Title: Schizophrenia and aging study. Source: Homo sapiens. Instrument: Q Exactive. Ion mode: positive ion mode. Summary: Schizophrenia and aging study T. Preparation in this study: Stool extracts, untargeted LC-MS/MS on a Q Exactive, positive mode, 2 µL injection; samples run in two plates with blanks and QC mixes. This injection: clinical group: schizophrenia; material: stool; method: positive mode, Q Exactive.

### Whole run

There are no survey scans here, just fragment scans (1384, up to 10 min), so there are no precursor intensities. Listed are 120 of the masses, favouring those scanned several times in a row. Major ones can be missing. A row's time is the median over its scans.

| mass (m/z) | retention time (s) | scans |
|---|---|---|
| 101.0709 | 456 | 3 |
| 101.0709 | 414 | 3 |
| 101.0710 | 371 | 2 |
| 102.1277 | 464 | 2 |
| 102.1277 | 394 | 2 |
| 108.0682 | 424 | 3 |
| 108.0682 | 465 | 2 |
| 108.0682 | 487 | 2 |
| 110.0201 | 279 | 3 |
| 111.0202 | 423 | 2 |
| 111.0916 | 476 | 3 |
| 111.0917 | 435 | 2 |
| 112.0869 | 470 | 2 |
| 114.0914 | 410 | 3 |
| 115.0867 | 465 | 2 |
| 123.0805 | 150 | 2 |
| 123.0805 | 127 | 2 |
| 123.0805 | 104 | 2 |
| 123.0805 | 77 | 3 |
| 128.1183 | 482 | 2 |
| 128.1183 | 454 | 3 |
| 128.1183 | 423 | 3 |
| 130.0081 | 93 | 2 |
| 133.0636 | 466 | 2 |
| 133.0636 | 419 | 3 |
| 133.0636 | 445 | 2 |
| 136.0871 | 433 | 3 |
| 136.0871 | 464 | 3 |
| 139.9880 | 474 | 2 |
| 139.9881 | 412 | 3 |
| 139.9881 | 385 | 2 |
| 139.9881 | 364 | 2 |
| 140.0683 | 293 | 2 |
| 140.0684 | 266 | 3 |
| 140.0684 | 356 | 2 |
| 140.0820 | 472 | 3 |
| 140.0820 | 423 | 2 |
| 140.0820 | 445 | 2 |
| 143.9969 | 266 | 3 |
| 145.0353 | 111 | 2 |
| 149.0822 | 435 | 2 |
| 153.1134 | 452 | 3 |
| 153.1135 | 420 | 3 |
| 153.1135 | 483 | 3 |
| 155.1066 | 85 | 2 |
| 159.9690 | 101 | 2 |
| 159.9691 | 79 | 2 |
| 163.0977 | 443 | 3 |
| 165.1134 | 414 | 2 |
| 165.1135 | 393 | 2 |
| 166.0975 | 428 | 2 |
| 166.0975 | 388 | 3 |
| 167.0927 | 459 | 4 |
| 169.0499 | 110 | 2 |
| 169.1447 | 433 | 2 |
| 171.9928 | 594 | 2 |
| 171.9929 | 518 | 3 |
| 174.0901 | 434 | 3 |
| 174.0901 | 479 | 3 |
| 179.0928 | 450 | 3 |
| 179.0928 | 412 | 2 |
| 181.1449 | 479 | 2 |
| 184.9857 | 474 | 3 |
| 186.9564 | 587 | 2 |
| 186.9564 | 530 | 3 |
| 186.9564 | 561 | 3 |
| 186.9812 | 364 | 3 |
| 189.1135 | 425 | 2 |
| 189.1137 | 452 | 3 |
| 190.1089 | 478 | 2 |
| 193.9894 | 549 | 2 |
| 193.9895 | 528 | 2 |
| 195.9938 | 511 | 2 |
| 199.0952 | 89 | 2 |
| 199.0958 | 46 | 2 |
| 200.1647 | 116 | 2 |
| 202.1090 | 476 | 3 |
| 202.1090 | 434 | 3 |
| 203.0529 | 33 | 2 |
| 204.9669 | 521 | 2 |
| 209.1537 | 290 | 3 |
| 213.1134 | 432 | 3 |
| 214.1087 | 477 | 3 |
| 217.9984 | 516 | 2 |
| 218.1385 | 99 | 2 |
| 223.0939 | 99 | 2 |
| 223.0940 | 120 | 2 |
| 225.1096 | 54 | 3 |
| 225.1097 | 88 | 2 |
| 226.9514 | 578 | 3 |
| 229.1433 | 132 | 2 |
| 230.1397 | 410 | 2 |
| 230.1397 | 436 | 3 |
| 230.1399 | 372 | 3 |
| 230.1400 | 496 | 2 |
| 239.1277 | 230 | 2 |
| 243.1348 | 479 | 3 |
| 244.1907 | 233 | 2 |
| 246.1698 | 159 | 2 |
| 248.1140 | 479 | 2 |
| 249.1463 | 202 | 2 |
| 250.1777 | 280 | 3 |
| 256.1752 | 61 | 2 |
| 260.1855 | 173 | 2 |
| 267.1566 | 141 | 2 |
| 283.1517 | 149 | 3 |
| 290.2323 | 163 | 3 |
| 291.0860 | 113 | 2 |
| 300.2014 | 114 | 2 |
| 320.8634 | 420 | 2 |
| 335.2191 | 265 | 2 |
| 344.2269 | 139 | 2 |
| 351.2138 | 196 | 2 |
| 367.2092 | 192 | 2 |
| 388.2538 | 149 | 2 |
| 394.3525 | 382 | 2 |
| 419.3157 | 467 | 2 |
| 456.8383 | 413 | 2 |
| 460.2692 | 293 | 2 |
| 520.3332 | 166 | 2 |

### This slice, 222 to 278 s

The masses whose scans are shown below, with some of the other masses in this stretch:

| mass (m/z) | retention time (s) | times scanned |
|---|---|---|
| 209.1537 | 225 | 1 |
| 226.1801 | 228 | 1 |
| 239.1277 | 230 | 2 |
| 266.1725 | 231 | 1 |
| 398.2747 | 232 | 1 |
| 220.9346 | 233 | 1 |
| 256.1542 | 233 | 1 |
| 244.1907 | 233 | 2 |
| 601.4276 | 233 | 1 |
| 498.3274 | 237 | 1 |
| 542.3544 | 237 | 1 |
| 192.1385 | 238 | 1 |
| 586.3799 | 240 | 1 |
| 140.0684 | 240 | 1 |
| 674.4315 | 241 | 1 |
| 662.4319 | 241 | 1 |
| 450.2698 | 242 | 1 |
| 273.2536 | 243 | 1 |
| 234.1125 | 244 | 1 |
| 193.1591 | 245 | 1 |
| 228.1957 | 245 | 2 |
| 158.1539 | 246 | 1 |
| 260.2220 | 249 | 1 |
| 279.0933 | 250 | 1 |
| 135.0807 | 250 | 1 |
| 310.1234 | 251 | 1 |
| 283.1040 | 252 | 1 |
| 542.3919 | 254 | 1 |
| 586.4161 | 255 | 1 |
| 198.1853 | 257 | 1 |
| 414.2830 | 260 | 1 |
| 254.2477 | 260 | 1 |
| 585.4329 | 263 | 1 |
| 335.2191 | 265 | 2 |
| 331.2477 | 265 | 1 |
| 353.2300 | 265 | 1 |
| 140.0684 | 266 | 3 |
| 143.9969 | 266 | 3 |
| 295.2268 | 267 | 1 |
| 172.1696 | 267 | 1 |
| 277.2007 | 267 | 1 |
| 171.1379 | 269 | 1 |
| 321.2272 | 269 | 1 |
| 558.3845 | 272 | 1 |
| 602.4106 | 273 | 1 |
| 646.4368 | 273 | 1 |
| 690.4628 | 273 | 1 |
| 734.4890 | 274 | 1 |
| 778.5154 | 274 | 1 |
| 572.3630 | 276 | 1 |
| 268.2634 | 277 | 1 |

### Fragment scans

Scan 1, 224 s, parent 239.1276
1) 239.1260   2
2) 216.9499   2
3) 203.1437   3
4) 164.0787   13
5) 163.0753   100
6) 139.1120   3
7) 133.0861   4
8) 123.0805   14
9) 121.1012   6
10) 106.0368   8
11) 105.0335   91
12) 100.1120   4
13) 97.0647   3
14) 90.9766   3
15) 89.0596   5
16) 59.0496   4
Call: C13H19O4+; most likely C13H18O4 as [M+H]+. No structure assigned.
Ranked candidates for C13H18O4 [M+H]+:
2-[2-(2-methoxyethoxy)ethoxy]-1-phenylethanone, COCCOCCOCC(=O)c1ccccc1 14%
1-(2-hydroxypropoxy)propan-2-yl benzoate, CC(O)COCC(C)OC(=O)c1ccccc1 9%
none of these 77%
Peak assignments:
89.0596: C4H9O2+
105.0335: C7H5O+
121.1012: C9H13+
123.0805: C8H11O+
133.0861: C6H13O3+
163.0753: C10H11O2+
239.1260: C13H19O4+ precursor

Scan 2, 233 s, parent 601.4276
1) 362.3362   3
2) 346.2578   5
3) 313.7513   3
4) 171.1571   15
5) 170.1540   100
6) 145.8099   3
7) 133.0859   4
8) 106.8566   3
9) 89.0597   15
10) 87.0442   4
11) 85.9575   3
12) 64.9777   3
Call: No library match. Formula: undetermined. By mass alone: 170.1540 C10H20NO+, 89.0597 C4H9O2+.

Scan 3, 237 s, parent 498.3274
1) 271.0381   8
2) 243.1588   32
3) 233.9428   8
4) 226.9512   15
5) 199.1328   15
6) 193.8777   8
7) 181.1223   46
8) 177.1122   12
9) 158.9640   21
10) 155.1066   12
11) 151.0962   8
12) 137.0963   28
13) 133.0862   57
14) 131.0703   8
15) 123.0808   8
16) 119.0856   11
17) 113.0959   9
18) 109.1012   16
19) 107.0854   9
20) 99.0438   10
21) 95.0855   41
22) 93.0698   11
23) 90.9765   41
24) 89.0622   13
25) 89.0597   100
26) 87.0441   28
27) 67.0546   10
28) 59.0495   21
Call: C23H48NO10+; most likely C23H44O10 as [M+NH4]+. No structure assigned. This scan alone may not settle the call.
Peak assignments:
59.0495: C3H7O+
67.0546: C5H7+
87.0441: C4H7O2+
89.0597: C4H9O2+
93.0698: C7H9+
95.0855: C7H11+
99.0438: C5H7O2+
107.0854: C8H11+
109.1012: C8H13+
113.0959: C7H13O+
119.0856: C9H11+
123.0808: C8H11O+
131.0703: C6H11O3+
133.0862: C6H13O3+
137.0963: C9H13O+
151.0962: C6H15O4+
155.1066: C9H15O2+
177.1122: C8H17O4+
181.1223: C11H17O2+
199.1328: C11H19O3+
243.1588: C13H23O4+

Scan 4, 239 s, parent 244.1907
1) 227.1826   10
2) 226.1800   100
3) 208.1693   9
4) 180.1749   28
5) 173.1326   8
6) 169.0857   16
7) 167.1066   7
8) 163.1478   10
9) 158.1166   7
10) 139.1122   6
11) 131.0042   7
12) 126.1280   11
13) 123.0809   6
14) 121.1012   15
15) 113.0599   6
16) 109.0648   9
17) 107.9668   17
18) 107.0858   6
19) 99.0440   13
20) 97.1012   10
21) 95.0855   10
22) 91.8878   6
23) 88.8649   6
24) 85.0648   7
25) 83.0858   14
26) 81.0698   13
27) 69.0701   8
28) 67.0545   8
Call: C13H26NO3+; most likely C13H25NO3 as [M+H]+. No structure assigned.
Peak assignments:
67.0545: C5H7+
69.0701: C5H9+
81.0698: C6H9+
83.0858: C6H11+
85.0648: C5H9O+
95.0855: C7H11+
97.1012: C7H13+
99.0440: C5H7O2+
107.0858: C8H11+
109.0648: C7H9O+
113.0599: C6H9O2+
121.1012: C9H13+
123.0809: C8H11O+
126.1280: C8H16N+
139.1122: C9H15O+
163.1478: C12H19+
167.1066: C10H15O2+
173.1326: C13H17+
180.1749: C12H22N+
208.1693: C13H22NO+
226.1800: C13H24NO2+

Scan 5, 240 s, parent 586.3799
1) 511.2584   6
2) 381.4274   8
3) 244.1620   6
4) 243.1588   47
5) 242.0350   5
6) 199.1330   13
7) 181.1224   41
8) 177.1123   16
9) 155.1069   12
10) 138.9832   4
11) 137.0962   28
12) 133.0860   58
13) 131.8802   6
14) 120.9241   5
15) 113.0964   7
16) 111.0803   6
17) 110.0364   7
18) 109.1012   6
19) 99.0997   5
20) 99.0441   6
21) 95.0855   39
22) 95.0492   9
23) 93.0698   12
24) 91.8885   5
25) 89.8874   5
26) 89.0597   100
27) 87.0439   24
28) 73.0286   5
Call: Best ion formula, uncertain: C27H56NO12+. The call may need more than this one scan.
Peak assignments:
73.0286: C3H5O2+
87.0439: C4H7O2+
89.0597: C4H9O2+
93.0698: C7H9+
95.0492: C6H7O+
95.0855: C7H11+
99.0441: C5H7O2+
109.1012: C8H13+
111.0803: C7H11O+
113.0964: C7H13O+
133.0860: C6H13O3+
137.0962: C9H13O+
155.1069: C9H15O2+
177.1123: C8H17O4+
181.1224: C11H17O2+
199.1330: C11H19O3+
243.1588: C13H23O4+

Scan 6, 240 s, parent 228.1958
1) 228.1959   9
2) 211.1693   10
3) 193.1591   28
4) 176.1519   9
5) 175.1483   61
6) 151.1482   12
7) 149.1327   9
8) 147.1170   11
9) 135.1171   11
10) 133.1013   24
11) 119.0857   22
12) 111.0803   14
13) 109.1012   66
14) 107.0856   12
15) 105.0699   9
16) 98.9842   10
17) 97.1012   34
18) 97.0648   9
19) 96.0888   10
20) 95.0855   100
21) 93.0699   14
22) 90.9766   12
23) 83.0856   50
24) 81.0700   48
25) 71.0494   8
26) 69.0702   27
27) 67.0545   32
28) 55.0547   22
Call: Ion formula C13H26NO2+; adduct and structure open. Class: Fatty Acyls.
Peak assignments:
55.0547: C4H7+
67.0545: C5H7+
69.0702: C5H9+
71.0494: C4H7O+
81.0700: C6H9+
83.0856: C6H11+
93.0699: C7H9+
95.0855: C7H11+
97.0648: C6H9O+
97.1012: C7H13+
105.0699: C8H9+
107.0856: C8H11+
109.1012: C8H13+
111.0803: C7H11O+
119.0857: C9H11+
133.1013: C10H13+
135.1171: C10H15+
147.1170: C11H15+
149.1327: C11H17+
151.1482: C11H19+
175.1483: C13H19+
193.1591: C13H21O+
211.1693: C13H23O2+
228.1959: C13H26NO2+ precursor

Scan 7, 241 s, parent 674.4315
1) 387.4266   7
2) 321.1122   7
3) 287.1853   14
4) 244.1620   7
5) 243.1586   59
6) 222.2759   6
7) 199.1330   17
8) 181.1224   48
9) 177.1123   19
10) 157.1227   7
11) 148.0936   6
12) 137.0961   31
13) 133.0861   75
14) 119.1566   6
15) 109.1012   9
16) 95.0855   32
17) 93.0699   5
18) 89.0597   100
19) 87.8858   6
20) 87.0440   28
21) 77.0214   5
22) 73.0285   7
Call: Best ion formula, uncertain: C31H64NO14+.
Ranked candidates:
CC(C)(C)OC(=O)CCOCCOCCOCCOCCOCCOCCOCCOCCOCCOCCOCCOCCN as [M+H]+ 14%
CCCCCCC(=O)OCCOCCOCCOCCOCCOCCOCCOCCOCCOCCOCCOC(C)=O as [M+NH4]+ 6%
none of these 80%
Peak assignments:
73.0285: C3H5O2+
87.0440: C4H7O2+
89.0597: C4H9O2+
93.0699: C7H9+
95.0855: C7H11+
109.1012: C8H13+
133.0861: C6H13O3+
137.0961: C9H13O+
157.1227: C9H17O2+
177.1123: C8H17O4+
181.1224: C11H17O2+
199.1330: C11H19O3+
243.1586: C13H23O4+
287.1853: C15H27O5+
321.1122: C20H17O4+

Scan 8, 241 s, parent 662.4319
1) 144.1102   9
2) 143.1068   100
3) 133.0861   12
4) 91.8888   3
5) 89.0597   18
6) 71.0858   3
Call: Likely CCCCCC(=O)OCCOCCOCCOCCOCCOCCOCCOCCOCCOCCOCCOCCO (C30H60O14, [M+NH4]+). Class: Fatty Acyls.
Ranked candidates for C30H60O14 [M+NH4]+:
CCCCCC(=O)OCCOCCOCCOCCOCCOCCOCCOCCOCCOCCOCCOCCO 74%
none of these 26%
Peak assignments:
89.0597: C4H9O2+
133.0861: C6H13O3+
143.1068: C8H15O2+

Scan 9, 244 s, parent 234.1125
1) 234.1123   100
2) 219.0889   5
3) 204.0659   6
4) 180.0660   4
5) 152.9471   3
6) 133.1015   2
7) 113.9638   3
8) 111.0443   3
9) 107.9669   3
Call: C13H16NO3+; most likely C13H15NO3 as [M+H]+. No structure assigned.
Ranked candidates for C13H15NO3 [M+H]+:
5,8-Dimethoxy-1,4-dimethylquinolin-2(1H)-one, COc1ccc(OC)c2c1c(C)cc(=O)n2C 34%
none of these 66%
Peak assignments:
111.0443: C6H7O2+
133.1015: C10H13+
180.0660: C9H10NO3+
204.0659: C11H10NO3+
219.0889: C12H13NO3+•
234.1123: C13H16NO3+ precursor

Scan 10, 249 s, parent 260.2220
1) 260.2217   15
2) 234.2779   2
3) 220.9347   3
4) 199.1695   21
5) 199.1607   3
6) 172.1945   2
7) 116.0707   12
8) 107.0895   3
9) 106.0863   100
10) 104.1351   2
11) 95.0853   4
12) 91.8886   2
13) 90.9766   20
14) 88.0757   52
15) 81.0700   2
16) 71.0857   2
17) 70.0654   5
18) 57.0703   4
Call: Likely N,N-bis(2-hydroxyethyl)decanamide, CCCCCCCCCC(=O)N(CCO)CCO (C14H29NO3, [M+H]+).
Ranked candidates for C14H29NO3 [M+H]+:
N,N-bis(2-hydroxyethyl)decanamide, CCCCCCCCCC(=O)N(CCO)CCO 75%
none of these 25%
Peak assignments:
70.0654: C4H8N+
88.0757: C4H10NO+
95.0853: C7H11+
106.0863: C4H12NO2+
116.0707: C5H10NO2+
199.1695: C12H23O2+
260.2217: C14H30NO3+ precursor

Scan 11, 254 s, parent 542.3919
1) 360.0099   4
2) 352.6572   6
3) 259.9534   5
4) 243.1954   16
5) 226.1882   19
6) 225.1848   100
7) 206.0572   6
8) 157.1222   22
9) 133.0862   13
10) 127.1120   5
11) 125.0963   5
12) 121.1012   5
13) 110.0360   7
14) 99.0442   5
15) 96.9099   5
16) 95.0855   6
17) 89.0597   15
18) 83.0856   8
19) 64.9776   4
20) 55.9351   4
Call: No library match. Formula: undetermined. By mass alone: 157.1222 C9H17O2+, 133.0862 C6H13O3+, 121.1012 C9H13+, 95.0855 C7H11+, 89.0597 C4H9O2+, 83.0856 C6H11+. Possible markers: 89.0597 (polyethylene glycol unit).

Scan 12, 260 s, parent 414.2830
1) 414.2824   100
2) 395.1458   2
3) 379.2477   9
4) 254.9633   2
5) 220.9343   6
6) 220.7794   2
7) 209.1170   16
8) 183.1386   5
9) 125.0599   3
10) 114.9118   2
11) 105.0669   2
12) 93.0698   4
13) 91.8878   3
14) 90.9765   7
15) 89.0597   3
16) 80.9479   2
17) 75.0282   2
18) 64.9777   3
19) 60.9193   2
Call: Best ion formula, uncertain: C20H41NNaO6+. Another ion of the same compound would help confirm this.

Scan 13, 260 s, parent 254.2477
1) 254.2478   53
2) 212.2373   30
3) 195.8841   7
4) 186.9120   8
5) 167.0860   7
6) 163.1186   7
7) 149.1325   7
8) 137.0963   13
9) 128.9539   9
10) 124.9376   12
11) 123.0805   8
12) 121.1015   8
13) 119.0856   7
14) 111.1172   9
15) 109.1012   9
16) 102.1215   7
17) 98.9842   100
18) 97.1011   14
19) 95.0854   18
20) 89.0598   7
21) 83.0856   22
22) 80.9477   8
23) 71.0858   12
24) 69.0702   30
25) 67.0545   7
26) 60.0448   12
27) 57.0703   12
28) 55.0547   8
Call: Best ion formula, uncertain: C16H32NO+.
Peak assignments:
55.0547: C4H7+
57.0703: C4H9+
60.0448: C2H6NO+
67.0545: C5H7+
69.0702: C5H9+
71.0858: C5H11+
83.0856: C6H11+
95.0854: C7H11+
97.1011: C7H13+
109.1012: C8H13+
111.1172: C8H15+
119.0856: C9H11+
121.1015: C9H13+
123.0805: C8H11O+
137.0963: C9H13O+
212.2373: C14H30N+
254.2478: C16H32NO+ precursor

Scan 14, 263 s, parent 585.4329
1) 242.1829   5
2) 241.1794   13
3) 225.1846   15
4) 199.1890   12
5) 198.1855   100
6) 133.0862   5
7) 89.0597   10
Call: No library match. Formula: undetermined. By mass alone: 89.0597 C4H9O2+.

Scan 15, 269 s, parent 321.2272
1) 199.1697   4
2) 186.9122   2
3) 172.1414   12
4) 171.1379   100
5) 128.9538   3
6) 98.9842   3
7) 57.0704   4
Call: Likely 2-[2-[2-(2-hydroxyethoxy)ethoxy]ethoxy]ethyl octanoate, CCCCCCCC(=O)OCCOCCOCCOCCO (C16H32O6, [M+H]+). Class: Fatty Acyls.
Ranked candidates for C16H32O6 [M+H]+:
2-[2-[2-(2-hydroxyethoxy)ethoxy]ethoxy]ethyl octanoate, CCCCCCCC(=O)OCCOCCOCCOCCO 80%
none of these 20%
Peak assignments:
171.1379: C10H19O2+
199.1697: C12H23O2+

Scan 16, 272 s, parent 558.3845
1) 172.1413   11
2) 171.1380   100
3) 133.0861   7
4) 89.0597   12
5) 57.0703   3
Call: Likely CCCCCCCC(=O)OCCOCCOCCOCCOCCOCCOCCOCCOCCO (C26H52O11, [M+NH4]+). Class: Fatty Acyls.
Ranked candidates for C26H52O11 [M+NH4]+:
CCCCCCCC(=O)OCCOCCOCCOCCOCCOCCOCCOCCOCCO 74%
CCCCC(CC)C(=O)OCCOCCOCCOCCOCCOCCOCCOCCOCCO 5%
none of these 21%
Peak assignments:
89.0597: C4H9O2+
133.0861: C6H13O3+
171.1380: C10H19O2+

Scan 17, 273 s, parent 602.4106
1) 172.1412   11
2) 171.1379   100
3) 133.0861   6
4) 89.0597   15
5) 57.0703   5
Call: [M+NH4]+ of C28H56O12; best candidate, uncertain: CCCCCCCC(=O)OCCOCCOCCOCCOCCOCCOCCOCCOCCOCCO.
Ranked candidates for C28H56O12 [M+NH4]+:
CCCCCCCC(=O)OCCOCCOCCOCCOCCOCCOCCOCCOCCOCCO 68%
CCCCC(CC)C(=O)OCCOCCOCCOCCOCCOCCOCCOCCOCCOCCO 3%
none of these 29%
Peak assignments:
57.0703: C4H9+
89.0597: C4H9O2+
133.0861: C6H13O3+
171.1379: C10H19O2+

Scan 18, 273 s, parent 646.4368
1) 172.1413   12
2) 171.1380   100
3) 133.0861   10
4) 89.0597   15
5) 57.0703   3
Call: Likely CCCCCCCC(=O)OCCOCCOCCOCCOCCOCCOCCOCCOCCOCCOCCO (C30H60O13, [M+NH4]+). Class: Fatty Acyls.
Ranked candidates for C30H60O13 [M+NH4]+:
CCCCCCCC(=O)OCCOCCOCCOCCOCCOCCOCCOCCOCCOCCOCCO 73%
CCCCC(CC)C(=O)OCCOCCOCCOCCOCCOCCOCCOCCOCCOCCOCCO 7%
none of these 20%
Peak assignments:
89.0597: C4H9O2+
133.0861: C6H13O3+
171.1380: C10H19O2+

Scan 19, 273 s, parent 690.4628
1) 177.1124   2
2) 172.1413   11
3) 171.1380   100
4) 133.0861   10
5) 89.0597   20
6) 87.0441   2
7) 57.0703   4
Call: Likely CCCCCCCC(=O)OCCOCCOCCOCCOCCOCCOCCOCCOCCOCCOCCOCCO (C32H64O14, [M+NH4]+). Class: Fatty Acyls.
Ranked candidates for C32H64O14 [M+NH4]+:
CCCCCCCC(=O)OCCOCCOCCOCCOCCOCCOCCOCCOCCOCCOCCOCCO 77%
none of these 23%
Peak assignments:
89.0597: C4H9O2+
133.0861: C6H13O3+
171.1380: C10H19O2+

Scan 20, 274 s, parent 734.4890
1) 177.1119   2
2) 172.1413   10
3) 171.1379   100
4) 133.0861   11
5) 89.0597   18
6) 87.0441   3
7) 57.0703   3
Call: Likely CCCCCCCC(=O)OCCOCCOCCOCCOCCOCCOCCOCCOCCOCCOCCOCCOCCO (C34H68O15, [M+NH4]+). Class: Fatty Acyls.
Ranked candidates for C34H68O15 [M+NH4]+:
CCCCCCCC(=O)OCCOCCOCCOCCOCCOCCOCCOCCOCCOCCOCCOCCOCCO 73%
CCCCC(CC)C(=O)OCCOCCOCCOCCOCCOCCOCCOCCOCCOCCOCCOCCOCCO 4%
none of these 23%
Peak assignments:
89.0597: C4H9O2+
133.0861: C6H13O3+
171.1379: C10H19O2+

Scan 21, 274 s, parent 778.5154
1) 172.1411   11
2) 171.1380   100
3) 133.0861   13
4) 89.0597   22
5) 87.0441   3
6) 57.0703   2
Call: Likely CCCCCCCC(=O)OCCOCCOCCOCCOCCOCCOCCOCCOCCOCCOCCOCCOCCOCCO (C36H72O16, [M+NH4]+). Class: Fatty Acyls.
Ranked candidates for C36H72O16 [M+NH4]+:
CCCCCCCC(=O)OCCOCCOCCOCCOCCOCCOCCOCCOCCOCCOCCOCCOCCOCCO 72%
CCCCC(CC)C(=O)OCCOCCOCCOCCOCCOCCOCCOCCOCCOCCOCCOCCOCCOCCO 4%
none of these 24%
Peak assignments:
89.0597: C4H9O2+
133.0861: C6H13O3+
171.1380: C10H19O2+

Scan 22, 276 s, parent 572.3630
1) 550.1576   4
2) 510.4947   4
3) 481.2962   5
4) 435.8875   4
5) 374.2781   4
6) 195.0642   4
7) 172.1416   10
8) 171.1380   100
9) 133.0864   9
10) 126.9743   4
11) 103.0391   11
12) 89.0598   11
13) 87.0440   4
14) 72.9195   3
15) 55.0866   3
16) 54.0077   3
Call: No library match. Formula: undetermined. By mass alone: 171.1380 C10H19O2+, 133.0864 C6H13O3+, 103.0391 C4H7O3+, 89.0598 C4H9O2+.

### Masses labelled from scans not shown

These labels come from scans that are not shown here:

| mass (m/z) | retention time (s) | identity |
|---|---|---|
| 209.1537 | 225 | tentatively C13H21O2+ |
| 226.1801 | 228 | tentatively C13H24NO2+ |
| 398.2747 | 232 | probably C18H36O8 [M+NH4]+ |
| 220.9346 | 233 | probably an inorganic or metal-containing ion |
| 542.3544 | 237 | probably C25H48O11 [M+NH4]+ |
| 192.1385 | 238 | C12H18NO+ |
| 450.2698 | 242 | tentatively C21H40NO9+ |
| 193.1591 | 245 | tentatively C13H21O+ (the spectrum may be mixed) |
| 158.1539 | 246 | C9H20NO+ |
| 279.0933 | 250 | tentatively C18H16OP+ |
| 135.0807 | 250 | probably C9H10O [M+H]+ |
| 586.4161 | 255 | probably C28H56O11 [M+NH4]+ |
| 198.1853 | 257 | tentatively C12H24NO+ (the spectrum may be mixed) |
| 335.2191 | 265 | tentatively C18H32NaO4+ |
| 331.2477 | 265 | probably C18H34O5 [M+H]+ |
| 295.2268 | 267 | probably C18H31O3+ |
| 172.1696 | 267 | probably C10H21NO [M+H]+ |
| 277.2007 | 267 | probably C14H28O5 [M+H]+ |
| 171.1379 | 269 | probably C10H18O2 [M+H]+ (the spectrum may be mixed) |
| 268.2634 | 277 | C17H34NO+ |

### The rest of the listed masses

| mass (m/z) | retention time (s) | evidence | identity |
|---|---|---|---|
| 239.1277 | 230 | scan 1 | probably C13H18O4 [M+H]+ |
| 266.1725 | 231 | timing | probably [M+Na]+ of the molecule that gives 244.1907 (C13H25NO3) |
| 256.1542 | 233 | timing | probably [M+NH4]+ of the molecule that gives 239.1277 (C13H18O4) |
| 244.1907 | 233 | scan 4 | probably C13H25NO3 [M+H]+ |
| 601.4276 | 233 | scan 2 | not assigned |
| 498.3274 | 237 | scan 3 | probably C23H44O10 [M+NH4]+ |
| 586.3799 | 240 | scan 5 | tentatively C27H56NO12+ |
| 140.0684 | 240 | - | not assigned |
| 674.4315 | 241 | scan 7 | tentatively C31H64NO14+ |
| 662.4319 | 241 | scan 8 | likely CCCCCC(=O)OCCOCCOCCOCCOCCOCCOCCOCCOCCOCCOCCOCCO, C30H60O14 [M+NH4]+, usually a lab contaminant |
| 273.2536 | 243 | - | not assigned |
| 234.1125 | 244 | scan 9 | probably C13H15NO3 [M+H]+ |
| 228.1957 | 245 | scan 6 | C13H26NO2+ |
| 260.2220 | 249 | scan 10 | likely N,N-bis(2-hydroxyethyl)decanamide, C14H29NO3 [M+H]+, usually a lab contaminant |
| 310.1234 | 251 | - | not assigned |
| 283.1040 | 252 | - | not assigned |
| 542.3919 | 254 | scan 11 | not assigned |
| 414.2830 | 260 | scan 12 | tentatively C20H41NNaO6+ |
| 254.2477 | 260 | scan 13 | tentatively C16H32NO+ |
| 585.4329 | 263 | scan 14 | not assigned |
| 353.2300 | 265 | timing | probably [M+Na]+ of the molecule that gives 331.2477 (C18H34O5) |
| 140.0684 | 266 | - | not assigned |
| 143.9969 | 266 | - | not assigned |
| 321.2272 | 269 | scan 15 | likely 2-[2-[2-(2-hydroxyethoxy)ethoxy]ethoxy]ethyl octanoate, C16H32O6 [M+H]+, usually a lab contaminant |
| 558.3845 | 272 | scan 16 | likely CCCCCCCC(=O)OCCOCCOCCOCCOCCOCCOCCOCCOCCO, C26H52O11 [M+NH4]+, usually a lab contaminant |
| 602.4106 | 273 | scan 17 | tentatively CCCCCCCC(=O)OCCOCCOCCOCCOCCOCCOCCOCCOCCOCCO, C28H56O12 [M+NH4]+, usually a lab contaminant |
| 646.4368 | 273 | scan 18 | likely CCCCCCCC(=O)OCCOCCOCCOCCOCCOCCOCCOCCOCCOCCOCCO, C30H60O13 [M+NH4]+, usually a lab contaminant |
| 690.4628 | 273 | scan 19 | likely CCCCCCCC(=O)OCCOCCOCCOCCOCCOCCOCCOCCOCCOCCOCCOCCO, C32H64O14 [M+NH4]+, usually a lab contaminant |
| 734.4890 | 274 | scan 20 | likely CCCCCCCC(=O)OCCOCCOCCOCCOCCOCCOCCOCCOCCOCCOCCOCCOCCO, C34H68O15 [M+NH4]+, usually a lab contaminant |
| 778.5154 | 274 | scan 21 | likely CCCCCCCC(=O)OCCOCCOCCOCCOCCOCCOCCOCCOCCOCCOCCOCCOCCOCCO, C36H72O16 [M+NH4]+, usually a lab contaminant |
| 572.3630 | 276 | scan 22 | not assigned |

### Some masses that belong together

- At 230 s, 2 masses probably come from one molecule, C13H18O4: 239.1277 [M+H]+ and 256.1542 [M+NH4]+.
- At 233 s, 2 masses probably come from one molecule, C13H25NO3: 244.1907 [M+H]+ and 266.1725 [M+Na]+.
- At 265 s, 2 masses probably come from one molecule, C18H34O5: 331.2477 [M+H]+ and 353.2300 [M+Na]+.